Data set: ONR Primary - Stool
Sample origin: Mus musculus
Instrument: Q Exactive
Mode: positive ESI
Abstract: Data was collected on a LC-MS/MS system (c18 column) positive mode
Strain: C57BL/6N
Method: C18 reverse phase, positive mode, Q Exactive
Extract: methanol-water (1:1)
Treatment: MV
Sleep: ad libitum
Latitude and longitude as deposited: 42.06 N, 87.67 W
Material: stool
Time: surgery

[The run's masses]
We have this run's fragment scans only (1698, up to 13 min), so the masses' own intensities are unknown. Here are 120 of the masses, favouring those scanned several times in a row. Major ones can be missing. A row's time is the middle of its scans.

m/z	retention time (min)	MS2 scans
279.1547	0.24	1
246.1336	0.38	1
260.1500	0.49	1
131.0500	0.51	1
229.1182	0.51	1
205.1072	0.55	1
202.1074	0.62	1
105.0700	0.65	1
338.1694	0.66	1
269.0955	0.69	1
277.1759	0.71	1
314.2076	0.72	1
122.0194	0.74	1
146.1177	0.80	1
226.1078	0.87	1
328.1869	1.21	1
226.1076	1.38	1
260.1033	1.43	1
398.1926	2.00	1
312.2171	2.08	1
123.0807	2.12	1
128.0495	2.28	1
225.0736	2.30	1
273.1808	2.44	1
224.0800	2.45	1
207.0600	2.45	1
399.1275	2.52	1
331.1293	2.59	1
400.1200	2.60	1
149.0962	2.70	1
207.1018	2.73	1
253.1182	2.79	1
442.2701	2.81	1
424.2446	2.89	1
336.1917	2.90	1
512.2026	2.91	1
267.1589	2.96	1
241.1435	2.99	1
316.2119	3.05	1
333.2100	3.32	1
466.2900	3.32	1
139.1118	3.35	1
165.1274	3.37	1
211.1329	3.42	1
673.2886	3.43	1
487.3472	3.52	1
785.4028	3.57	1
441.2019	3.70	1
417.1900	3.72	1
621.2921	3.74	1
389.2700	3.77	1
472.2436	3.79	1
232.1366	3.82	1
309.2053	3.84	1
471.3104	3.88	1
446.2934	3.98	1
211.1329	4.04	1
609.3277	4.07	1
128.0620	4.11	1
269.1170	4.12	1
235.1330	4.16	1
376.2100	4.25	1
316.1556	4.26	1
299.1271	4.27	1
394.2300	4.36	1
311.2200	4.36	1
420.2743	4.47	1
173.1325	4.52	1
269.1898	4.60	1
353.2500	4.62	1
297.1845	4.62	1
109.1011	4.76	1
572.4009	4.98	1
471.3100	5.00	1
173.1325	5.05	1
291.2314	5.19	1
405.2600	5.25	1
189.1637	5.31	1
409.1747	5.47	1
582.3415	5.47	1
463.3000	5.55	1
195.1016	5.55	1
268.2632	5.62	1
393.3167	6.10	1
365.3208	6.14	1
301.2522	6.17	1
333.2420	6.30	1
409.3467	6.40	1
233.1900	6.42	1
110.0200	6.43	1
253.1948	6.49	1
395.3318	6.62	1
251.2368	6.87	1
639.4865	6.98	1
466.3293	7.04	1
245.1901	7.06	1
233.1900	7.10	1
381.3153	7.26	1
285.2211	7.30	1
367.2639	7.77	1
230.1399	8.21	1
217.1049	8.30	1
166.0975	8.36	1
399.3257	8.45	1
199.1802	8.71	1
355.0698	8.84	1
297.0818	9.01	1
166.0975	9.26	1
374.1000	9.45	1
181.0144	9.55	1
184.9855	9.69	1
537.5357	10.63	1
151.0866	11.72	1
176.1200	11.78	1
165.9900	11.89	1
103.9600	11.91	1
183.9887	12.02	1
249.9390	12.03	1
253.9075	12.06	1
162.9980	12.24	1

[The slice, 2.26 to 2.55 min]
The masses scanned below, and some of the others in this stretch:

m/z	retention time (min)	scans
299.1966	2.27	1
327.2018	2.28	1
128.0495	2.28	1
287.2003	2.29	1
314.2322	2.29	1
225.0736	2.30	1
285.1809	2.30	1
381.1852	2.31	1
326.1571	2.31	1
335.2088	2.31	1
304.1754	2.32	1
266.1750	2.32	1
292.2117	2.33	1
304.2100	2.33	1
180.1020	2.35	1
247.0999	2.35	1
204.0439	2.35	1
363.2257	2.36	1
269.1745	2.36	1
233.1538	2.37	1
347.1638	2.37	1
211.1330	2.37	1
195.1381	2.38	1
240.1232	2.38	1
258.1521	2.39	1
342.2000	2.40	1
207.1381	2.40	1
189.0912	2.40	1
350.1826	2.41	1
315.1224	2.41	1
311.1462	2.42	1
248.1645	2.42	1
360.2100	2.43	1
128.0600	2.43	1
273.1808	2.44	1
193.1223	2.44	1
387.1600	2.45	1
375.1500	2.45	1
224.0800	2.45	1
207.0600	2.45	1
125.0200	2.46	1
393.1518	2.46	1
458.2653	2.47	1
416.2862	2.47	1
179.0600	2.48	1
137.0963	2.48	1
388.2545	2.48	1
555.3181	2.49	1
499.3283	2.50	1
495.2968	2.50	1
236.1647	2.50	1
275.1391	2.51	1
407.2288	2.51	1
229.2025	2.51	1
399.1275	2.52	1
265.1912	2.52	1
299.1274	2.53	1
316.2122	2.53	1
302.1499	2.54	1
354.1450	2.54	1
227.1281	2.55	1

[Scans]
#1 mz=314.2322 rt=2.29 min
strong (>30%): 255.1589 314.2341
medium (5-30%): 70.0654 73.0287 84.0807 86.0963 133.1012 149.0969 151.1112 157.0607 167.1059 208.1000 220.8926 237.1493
Composition C17H32NO4+; not identified further. Confidence 0.97.
Annotated peaks: 314.2341 precursor; 255.1589 C14H23O4+ loss of C3H9N; 237.1493 C14H21O3+; 167.1059 C10H15O2+; 151.1112 C10H15O+; 149.0969 C10H13O+; 133.1012 C10H13+; 86.0963 C5H12N+; 84.0807 C5H10N+; 73.0287 C3H5O2+; 70.0654 C4H8N+

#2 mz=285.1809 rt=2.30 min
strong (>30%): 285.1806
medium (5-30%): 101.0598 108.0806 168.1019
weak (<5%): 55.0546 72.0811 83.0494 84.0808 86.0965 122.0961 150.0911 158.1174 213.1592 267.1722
Tentative composition C14H25N2O4+. Confidence 0.58.
Chance of each structure for C14H24N2O4 [M+H]+: O=C(O)CCCCN=CCCC=NCCCCC(=O)O (in silico) (0.13); something else (0.87)
Annotated peaks: 285.1806 precursor; 213.1592 C11H21N2O2+ loss of C3H4O2; 168.1019 C9H14NO2+; 158.1174 C8H16NO2+; 150.0911 C9H12NO+; 122.0961 C8H12N+; 108.0806 C7H10N+; 101.0598 C5H9O2+; 86.0965 C5H12N+; 84.0808 C5H10N+; 83.0494 C5H7O+; 72.0811 C4H10N+; 55.0546 C4H7+

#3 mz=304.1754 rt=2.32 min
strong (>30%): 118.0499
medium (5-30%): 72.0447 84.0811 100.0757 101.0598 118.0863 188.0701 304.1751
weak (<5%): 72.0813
Tentative composition C14H26NO6+. Confidence 0.62.
Chance of each structure for C14H25NO6 [M+H]+: CC(C)(C)OC(=O)CN(CC(=O)O)CC(=O)OC(C)(C)C (0.23); something else (0.77)
Annotated peaks: 304.1751 precursor; 188.0701 C11H10NO2+; 118.0863 C5H12NO2+; 118.0499 C4H8NO3+; 101.0598 C5H9O2+; 100.0757 C5H10NO+; 84.0811 C5H10N+; 72.0813 C4H10N+; 72.0447 C3H6NO+

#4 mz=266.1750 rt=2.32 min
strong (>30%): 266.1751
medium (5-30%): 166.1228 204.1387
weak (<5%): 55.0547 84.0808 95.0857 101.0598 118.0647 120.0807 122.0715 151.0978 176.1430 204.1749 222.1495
Composition C15H24NO3+; not identified further. Confidence 0.99.
Annotated peaks: 266.1751 precursor; 222.1495 C13H20NO2+ loss of C2H4O; 204.1749 C14H22N+ loss of CH2O3; 204.1387 C13H18NO+ loss of C2H6O2; 176.1430 C12H18N+ loss of C3H6O3; 166.1228 C10H16NO+; 120.0807 C8H10N+; 118.0647 C8H8N+; 101.0598 C5H9O2+; 95.0857 C7H11+; 84.0808 C5H10N+; 55.0547 C4H7+

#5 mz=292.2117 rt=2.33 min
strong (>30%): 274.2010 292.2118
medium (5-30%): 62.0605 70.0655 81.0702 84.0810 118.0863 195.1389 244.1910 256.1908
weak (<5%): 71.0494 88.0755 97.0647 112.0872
C14H30NO5+; most likely C14H29NO5 as [M+H]+. No structure assigned. Confidence 0.91.
Annotated peaks: 292.2118 precursor; 274.2010 C14H28NO4+ loss of H2O; 256.1908 C14H26NO3+ loss of 2 H2O; 244.1910 C13H26NO3+ loss of CH4O2; 195.1389 C12H19O2+; 118.0863 C5H12NO2+; 97.0647 C6H9O+; 88.0755 C4H10NO+; 84.0810 C5H10N+; 81.0702 C6H9+; 71.0494 C4H7O+; 70.0655 C4H8N+; 62.0605 C2H8NO+

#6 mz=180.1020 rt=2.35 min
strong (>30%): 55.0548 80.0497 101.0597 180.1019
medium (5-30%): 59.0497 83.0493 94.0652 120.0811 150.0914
Composition C10H14NO2+; not identified further. Confidence 1.00.
Chance of each structure for C10H14NO2 [M]+: carboxybutylpyridinium, O=C(O)CCCC[n+]1ccccc1 (0.29); something else (0.71)
Annotated peaks: 180.1019 precursor; 150.0914 C9H12NO+ loss of CH2O; 120.0811 C8H10N+ loss of C2H4O2; 101.0597 C5H9O2+ loss of C5H5N; 94.0652 C6H8N+ loss of C4H6O2; 83.0493 C5H7O+ loss of C5H7NO; 80.0497 C5H6N+; 59.0497 C3H7O+; 55.0548 C4H7+

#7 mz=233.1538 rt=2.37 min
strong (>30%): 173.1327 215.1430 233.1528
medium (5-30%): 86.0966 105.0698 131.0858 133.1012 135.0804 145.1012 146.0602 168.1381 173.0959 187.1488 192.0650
Precursor ion composition C15H21O2+; no structure assigned.
Annotated peaks: 233.1528 precursor; 215.1430 C15H19O+ loss of H2O; 187.1488 C14H19+ loss of CH2O2; 173.1327 C13H17+ loss of C2H4O2; 173.0959 C12H13O+ loss of C3H8O; 145.1012 C11H13+ loss of C4H8O2; 135.0804 C9H11O+ loss of C6H10O; 133.1012 C10H13+; 131.0858 C10H11+; 105.0698 C8H9+

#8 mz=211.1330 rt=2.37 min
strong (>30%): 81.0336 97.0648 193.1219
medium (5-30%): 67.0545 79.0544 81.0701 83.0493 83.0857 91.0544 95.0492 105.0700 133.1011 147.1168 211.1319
Composition C12H19O3+; not identified further. Confidence 1.00.
Annotated peaks: 211.1319 precursor; 193.1219 C12H17O2+ loss of H2O; 147.1168 C11H15+ loss of CH2O2 + H2O; 133.1011 C10H13+ loss of C2H6O3; 105.0700 C8H9+; 97.0648 C6H9O+; 95.0492 C6H7O+; 91.0544 C7H7+; 83.0857 C6H11+; 83.0493 C5H7O+; 81.0701 C6H9+; 81.0336 C5H5O+; 79.0544 C6H7+; 67.0545 C5H7+

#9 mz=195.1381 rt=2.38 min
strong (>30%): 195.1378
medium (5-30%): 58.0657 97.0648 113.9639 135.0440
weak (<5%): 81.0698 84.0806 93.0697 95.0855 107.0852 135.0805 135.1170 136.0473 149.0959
Fragments with one fitting formula: 149.0959 C10H13O+, 135.1170 C10H15+, 135.0805 C9H11O+, 107.0852 C8H11+, 97.0648 C6H9O+, 95.0855 C7H11+, 93.0697 C7H9+, 81.0698 C6H9+, 58.0657 C3H8N+.

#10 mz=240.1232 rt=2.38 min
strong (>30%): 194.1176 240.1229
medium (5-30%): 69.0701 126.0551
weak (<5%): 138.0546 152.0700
C12H18NO4+; most likely C12H17NO4 as [M+H]+. No structure assigned. Confidence 1.00.
Chance of each structure for C12H17NO4 [M+H]+: Cc1c(O)c(=O)ccn1C(CC(C)C)C(=O)O (0.14); Cc1cc(O)cc(=O)n1C(CC(C)C)C(=O)O (0.10); CCC(C)C(C(=O)O)n1ccc(=O)c(O)c1C (0.04); something else (0.72)
Annotated peaks: 240.1229 precursor; 194.1176 C11H16NO2+ loss of CH2O2; 152.0700 C8H10NO2+ loss of C4H8O2; 138.0546 C7H8NO2+; 126.0551 C6H8NO2+; 69.0701 C5H9+

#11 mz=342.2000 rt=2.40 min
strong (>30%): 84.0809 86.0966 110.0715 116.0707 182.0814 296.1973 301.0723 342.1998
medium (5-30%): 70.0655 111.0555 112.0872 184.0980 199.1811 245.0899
Fragments with one fitting formula: 116.0707 C5H10NO2+, 112.0872 C5H10N3+, 111.0555 C5H7N2O+, 110.0715 C5H8N3+, 86.0966 C5H12N+, 84.0809 C5H10N+, 70.0655 C4H8N+. Possible markers: 110.0715 (histidine immonium), 86.0966 (leucine or isoleucine immonium), 84.0809 (lysine or pipecolate immonium).

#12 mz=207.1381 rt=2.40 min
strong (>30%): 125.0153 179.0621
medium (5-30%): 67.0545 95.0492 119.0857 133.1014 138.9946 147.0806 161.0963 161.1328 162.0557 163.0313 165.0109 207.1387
Composition C13H19O2+; not identified further. A better scan would help confirm this. Some main peaks are unassigned, so the spectrum may be mixed.

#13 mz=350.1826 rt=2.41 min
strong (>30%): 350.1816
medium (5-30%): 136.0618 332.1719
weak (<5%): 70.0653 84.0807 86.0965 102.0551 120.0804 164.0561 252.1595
Formula candidates: C16H24N5O4+ 0.80. Top candidate: [M+H]+ of C16H23N5O4. Under C16H24N5O4+: assigned product ions: 332.1719 C16H22N5O3+, 252.1595 C14H22NO3+, 164.0561 C6H6N5O+, 136.0618 C5H6N5+, 120.0804 C8H10N+, 102.0551 C4H8NO2+, 86.0965 C5H12N+, 84.0807 C5H10N+, 70.0653 C4H8N+. Precursor loses H2O to 332.1719.

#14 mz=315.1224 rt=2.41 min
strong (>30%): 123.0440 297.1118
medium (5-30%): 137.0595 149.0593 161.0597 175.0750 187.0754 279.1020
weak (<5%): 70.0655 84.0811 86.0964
C18H19O5+; most likely C18H18O5 as [M+H]+. No structure assigned. Confidence 0.75.
Annotated peaks: 297.1118 C18H17O4+ loss of H2O; 279.1020 C18H15O3+ loss of 2 H2O; 187.0754 C12H11O2+; 175.0750 C11H11O2+; 161.0597 C10H9O2+; 149.0593 C9H9O2+; 137.0595 C8H9O2+; 123.0440 C7H7O2+

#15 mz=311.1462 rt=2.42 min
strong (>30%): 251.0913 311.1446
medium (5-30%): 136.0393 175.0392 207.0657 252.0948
Tentative composition C12H19N6O4+. Another ion of the same compound would help confirm this.

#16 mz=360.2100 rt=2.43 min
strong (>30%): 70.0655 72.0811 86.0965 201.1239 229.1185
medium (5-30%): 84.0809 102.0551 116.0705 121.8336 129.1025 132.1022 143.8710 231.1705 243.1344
Fragments with one fitting formula: 132.1022 C6H14NO2+, 129.1025 C6H13N2O+, 116.0705 C5H10NO2+, 102.0551 C4H8NO2+, 86.0965 C5H12N+, 84.0809 C5H10N+, 72.0811 C4H10N+, 70.0655 C4H8N+. Possible markers: 86.0965 (leucine or isoleucine immonium), 84.0809 (lysine or pipecolate immonium), 70.0655 (proline immonium).

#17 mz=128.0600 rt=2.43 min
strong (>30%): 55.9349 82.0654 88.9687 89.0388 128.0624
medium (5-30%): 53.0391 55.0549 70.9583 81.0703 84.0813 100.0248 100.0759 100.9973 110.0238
Fragments with one fitting formula: 82.0654 C5H8N+, 55.0549 C4H7+, 53.0391 C4H5+.

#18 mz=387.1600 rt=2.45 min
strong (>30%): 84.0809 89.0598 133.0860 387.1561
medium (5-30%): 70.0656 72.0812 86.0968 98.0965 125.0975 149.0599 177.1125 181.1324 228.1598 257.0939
Formula candidates: C13H27N2O11+ 0.38. Fragments with one fitting formula: 133.0860 C6H13O3+, 98.0965 C6H12N+, 89.0598 C4H9O2+, 86.0968 C5H12N+, 84.0809 C5H10N+, 72.0812 C4H10N+, 70.0656 C4H8N+. Possible markers: 133.0860 (polyethylene glycol unit), 89.0598 (polyethylene glycol unit), 86.0968 (leucine or isoleucine immonium).

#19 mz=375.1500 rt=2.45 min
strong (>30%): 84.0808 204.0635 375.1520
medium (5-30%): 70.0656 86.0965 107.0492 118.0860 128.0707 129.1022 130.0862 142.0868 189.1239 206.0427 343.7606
Fragments with one fitting formula: 142.0868 C7H12NO2+, 130.0862 C6H12NO2+, 129.1022 C6H13N2O+, 128.0707 C6H10NO2+, 118.0860 C5H12NO2+, 107.0492 C7H7O+, 86.0965 C5H12N+, 84.0808 C5H10N+, 70.0656 C4H8N+. Possible markers: 86.0965 (leucine or isoleucine immonium), 84.0808 (lysine or pipecolate immonium), 70.0656 (proline immonium).

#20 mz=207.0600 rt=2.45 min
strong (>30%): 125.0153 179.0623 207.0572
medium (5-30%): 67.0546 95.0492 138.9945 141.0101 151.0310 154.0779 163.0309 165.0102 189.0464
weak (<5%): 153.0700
Composition C12H12ClO+; not identified further. Confidence 0.92. Likely class: Benzene and substituted derivatives.
Annotated peaks: 207.0572 precursor; 189.0464 C12H10Cl+ loss of H2O; 179.0623 C11H12Cl+ loss of CO; 165.0102 C9H6ClO+ loss of C3H6; 163.0309 C10H8Cl+ loss of C2H4O; 153.0700 C12H9+; 151.0310 C9H8Cl+ loss of C3H4O; 141.0101 C7H6ClO+ loss of C5H6; 138.9945 C7H4ClO+ loss of C5H8; 125.0153 C7H6Cl+ loss of C5H6O; 95.0492 C6H7O+; 67.0546 C5H7+

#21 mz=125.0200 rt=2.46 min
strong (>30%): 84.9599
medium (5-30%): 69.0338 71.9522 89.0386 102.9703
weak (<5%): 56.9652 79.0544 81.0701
Reads as inorganic or metal-containing ion. Confidence 0.80.

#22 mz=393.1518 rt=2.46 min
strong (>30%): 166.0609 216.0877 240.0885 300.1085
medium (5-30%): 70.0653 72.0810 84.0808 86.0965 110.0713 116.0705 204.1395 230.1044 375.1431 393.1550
Tentatively COC(=O)NC(C(=O)OC)C(O)Cc1c(C)nc2n(C)c3nc[nH]c3c(=O)n12 (C16H20N6O6, [M+H]+). Confidence 0.63.
Chance of each structure for C16H20N6O6 [M+H]+: COC(=O)NC(C(=O)OC)C(O)Cc1c(C)nc2n(C)c3nc[nH]c3c(=O)n12 (0.63); something else (0.37)
Annotated peaks: 393.1550 precursor; 300.1085 C14H14N5O3+ loss of C2H7NO3; 240.0885 C12H10N5O+; 230.1044 C11H12N5O+; 166.0609 C7H8N3O2+; 116.0705 C5H10NO2+; 110.0713 C5H8N3+; 86.0965 C5H12N+; 84.0808 C5H10N+; 72.0810 C4H10N+; 70.0653 C4H8N+

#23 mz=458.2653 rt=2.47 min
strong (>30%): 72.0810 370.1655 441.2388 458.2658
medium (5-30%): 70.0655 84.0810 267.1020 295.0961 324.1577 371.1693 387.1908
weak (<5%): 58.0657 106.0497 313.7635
Tentative composition C25H36N3O5+. A better scan would help confirm this. Confidence 0.74.
Annotated peaks: 458.2658 precursor; 441.2388 C25H33N2O5+ loss of NH3; 387.1908 C21H27N2O5+ loss of C4H9N; 370.1655 C21H24NO5+ loss of C4H12N2; 267.1020 C17H15O3+; 106.0497 C3H8NO3+; 84.0810 C5H10N+; 72.0810 C4H10N+; 70.0655 C4H8N+; 58.0657 C3H8N+

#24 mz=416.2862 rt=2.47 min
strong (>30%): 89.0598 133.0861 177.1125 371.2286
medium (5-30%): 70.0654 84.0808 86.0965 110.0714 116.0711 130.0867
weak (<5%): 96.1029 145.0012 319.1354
C18H42NO9+; most likely C18H38O9 as [M+NH4]+. No structure assigned. Confidence 0.80.
Chance of each structure for C18H38O9 [M+NH4]+: 3,6,9,12,15,18,21,24-octaoxahexacosan-1-ol, CCOCCOCCOCCOCCOCCOCCOCCOCCO (0.41); something else (0.59)
Annotated peaks: 371.2286 C16H35O9+ loss of C2H7N; 177.1125 C8H17O4+; 133.0861 C6H13O3+; 89.0598 C4H9O2+

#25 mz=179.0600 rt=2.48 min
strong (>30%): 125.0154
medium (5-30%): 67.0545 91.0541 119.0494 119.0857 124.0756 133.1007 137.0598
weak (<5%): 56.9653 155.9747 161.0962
C11H12Cl+; most likely C11H11Cl as [M+H]+. No structure assigned. Confidence 0.77. Likely class: Benzene and substituted derivatives.
Annotated peaks: 125.0154 C7H6Cl+ loss of C4H6; 119.0857 C9H11+ loss of C2HCl; 91.0541 C7H7+ loss of C4H5Cl; 67.0545 C5H7+

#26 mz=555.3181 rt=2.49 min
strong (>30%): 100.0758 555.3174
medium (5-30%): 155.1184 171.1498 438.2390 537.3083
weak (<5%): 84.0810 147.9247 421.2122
Tentative composition C30H43N4O6+. A better scan would help confirm this. Confidence 0.69.
Annotated peaks: 555.3174 precursor; 537.3083 C30H41N4O5+ loss of H2O; 438.2390 C25H32N3O4+; 421.2122 C25H29N2O4+; 171.1498 C9H19N2O+; 155.1184 C8H15N2O+; 100.0758 C5H10NO+; 84.0810 C5H10N+

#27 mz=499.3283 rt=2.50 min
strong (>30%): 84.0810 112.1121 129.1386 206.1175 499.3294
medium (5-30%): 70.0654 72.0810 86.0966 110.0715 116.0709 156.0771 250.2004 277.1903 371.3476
C28H43N4O4+; most likely C28H42N4O4 as [M+H]+. No structure assigned. Confidence 0.90. Likely class: Phenols. A better scan would help confirm this.
Chance of each structure for C28H42N4O4 [M+H]+: O=C(CCc1ccccc1O)NCCCNCCCCNCCCNC(=O)CCc1ccccc1O (0.14); NCCCNCCCCN(CCCNC(=O)CCc1ccc(O)cc1)C(=O)CCc1ccc(O)cc1 (in silico) (0.06); O=C(CCc1ccc(O)cc1)NCCCNCCCCNCCCNC(=O)CCc1ccc(O)cc1 (0.03); something else (0.77)
Annotated peaks: 499.3294 precursor; 277.1903 C16H25N2O2+; 206.1175 C12H16NO2+; 156.0771 C6H10N3O2+; 129.1386 C7H17N2+; 116.0709 C5H10NO2+; 112.1121 C7H14N+; 110.0715 C5H8N3+; 86.0966 C5H12N+; 84.0810 C5H10N+; 72.0810 C4H10N+; 70.0654 C4H8N+

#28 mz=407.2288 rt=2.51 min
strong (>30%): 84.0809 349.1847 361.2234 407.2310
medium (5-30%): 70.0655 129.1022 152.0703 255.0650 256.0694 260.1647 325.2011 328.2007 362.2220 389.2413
Tentative composition C20H31N4O5+. This spectrum alone may not be enough to confirm it. Confidence 0.54.
Chance of each structure for C20H30N4O5 [M+H]+: Ile-Gln-Phe, CCC(C)C(N)C(=O)NC(CCC(N)=O)C(=O)NC(Cc1ccccc1)C(=O)O (0.16); Leu-Gln-Phe, CC(C)CC(N)C(=O)NC(CCC(N)=O)C(=O)NC(Cc1ccccc1)C(=O)O (0.05); something else (0.79)
Annotated peaks: 407.2310 precursor; 361.2234 C19H29N4O3+ loss of CH2O2; 328.2007 C19H26N3O2+ loss of CH5NO3; 260.1647 C16H22NO2+; 152.0703 C8H10NO2+; 129.1022 C6H13N2O+; 84.0809 C5H10N+; 70.0655 C4H8N+

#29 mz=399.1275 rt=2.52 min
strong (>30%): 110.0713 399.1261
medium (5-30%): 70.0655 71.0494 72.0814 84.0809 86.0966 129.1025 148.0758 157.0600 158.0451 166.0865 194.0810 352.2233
Likely Riboflavin, Cc1cc2nc3c(=O)[nH]c(=O)nc-3n(CC(O)C(O)C(O)CO)c2cc1C (C17H20N4O6, [M+Na]+). A better scan would help confirm this. Confidence 0.77.
Chance of each structure for C17H20N4O6 [M+Na]+: Riboflavin, Cc1cc2nc3c(=O)[nH]c(=O)nc-3n(CC(O)C(O)C(O)CO)c2cc1C (0.77); something else (0.23)
Annotated peaks: 399.1261 precursor; 194.0810 C10H12NO3+; 166.0865 C9H12NO2+; 158.0451 C6H8NO4+; 157.0600 C6H9N2O3+; 148.0758 C9H10NO+; 129.1025 C6H13N2O+; 110.0713 C5H8N3+; 86.0966 C5H12N+; 84.0809 C5H10N+; 72.0814 C4H10N+; 71.0494 C4H7O+; 70.0655 C4H8N+

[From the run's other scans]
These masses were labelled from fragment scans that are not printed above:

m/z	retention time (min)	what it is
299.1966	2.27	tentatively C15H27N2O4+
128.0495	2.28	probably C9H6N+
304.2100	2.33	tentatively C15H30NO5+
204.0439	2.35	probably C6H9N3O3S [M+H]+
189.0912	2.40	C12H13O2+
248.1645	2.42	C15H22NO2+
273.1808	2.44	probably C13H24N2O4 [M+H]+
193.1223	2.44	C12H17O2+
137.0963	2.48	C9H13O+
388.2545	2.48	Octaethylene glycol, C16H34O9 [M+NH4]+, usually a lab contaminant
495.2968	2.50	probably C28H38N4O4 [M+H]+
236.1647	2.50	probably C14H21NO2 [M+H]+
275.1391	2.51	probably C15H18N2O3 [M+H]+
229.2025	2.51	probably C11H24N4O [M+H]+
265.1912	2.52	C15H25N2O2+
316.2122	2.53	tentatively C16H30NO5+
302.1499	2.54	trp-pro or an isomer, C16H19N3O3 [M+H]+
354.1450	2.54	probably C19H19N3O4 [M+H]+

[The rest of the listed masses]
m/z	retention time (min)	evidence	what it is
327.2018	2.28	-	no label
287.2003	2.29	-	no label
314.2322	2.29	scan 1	C17H32NO4+
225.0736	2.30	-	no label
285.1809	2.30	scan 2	tentatively C14H25N2O4+
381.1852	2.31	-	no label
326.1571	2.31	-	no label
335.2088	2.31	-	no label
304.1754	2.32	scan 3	tentatively C14H26NO6+
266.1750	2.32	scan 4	C15H24NO3+
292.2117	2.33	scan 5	probably C14H29NO5 [M+H]+
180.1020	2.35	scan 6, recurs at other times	C10H14NO2+ (perhaps background, or a peak's tail)
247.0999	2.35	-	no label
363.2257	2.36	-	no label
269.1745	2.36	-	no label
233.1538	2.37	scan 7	C15H21O2+
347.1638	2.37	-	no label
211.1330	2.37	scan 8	C12H19O3+
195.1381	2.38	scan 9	no label
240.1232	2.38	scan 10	probably C12H17NO4 [M+H]+
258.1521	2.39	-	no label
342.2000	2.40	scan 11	no label
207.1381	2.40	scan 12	probably C13H19O2+ (the spectrum may be mixed)
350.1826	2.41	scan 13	no label
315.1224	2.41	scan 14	probably C18H18O5 [M+H]+
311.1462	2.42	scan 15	tentatively C12H19N6O4+
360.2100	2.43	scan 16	no label
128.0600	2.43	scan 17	no label
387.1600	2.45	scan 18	no label
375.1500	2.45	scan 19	no label
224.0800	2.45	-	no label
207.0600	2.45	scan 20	C12H12ClO+
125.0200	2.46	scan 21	probably an inorganic or metal-containing ion
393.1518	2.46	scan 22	tentatively COC(=O)NC(C(=O)OC)C(O)Cc1c(C)nc2n(C)c3nc[nH]c3c(=O)n12, C16H20N6O6 [M+H]+
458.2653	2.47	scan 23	tentatively C25H36N3O5+
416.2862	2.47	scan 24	probably C18H38O9 [M+NH4]+
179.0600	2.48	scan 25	probably C11H11Cl [M+H]+
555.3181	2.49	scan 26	tentatively C30H43N4O6+
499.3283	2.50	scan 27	probably C28H42N4O4 [M+H]+
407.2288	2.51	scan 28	tentatively C20H31N4O5+
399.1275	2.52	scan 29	likely Riboflavin, C17H20N4O6 [M+Na]+
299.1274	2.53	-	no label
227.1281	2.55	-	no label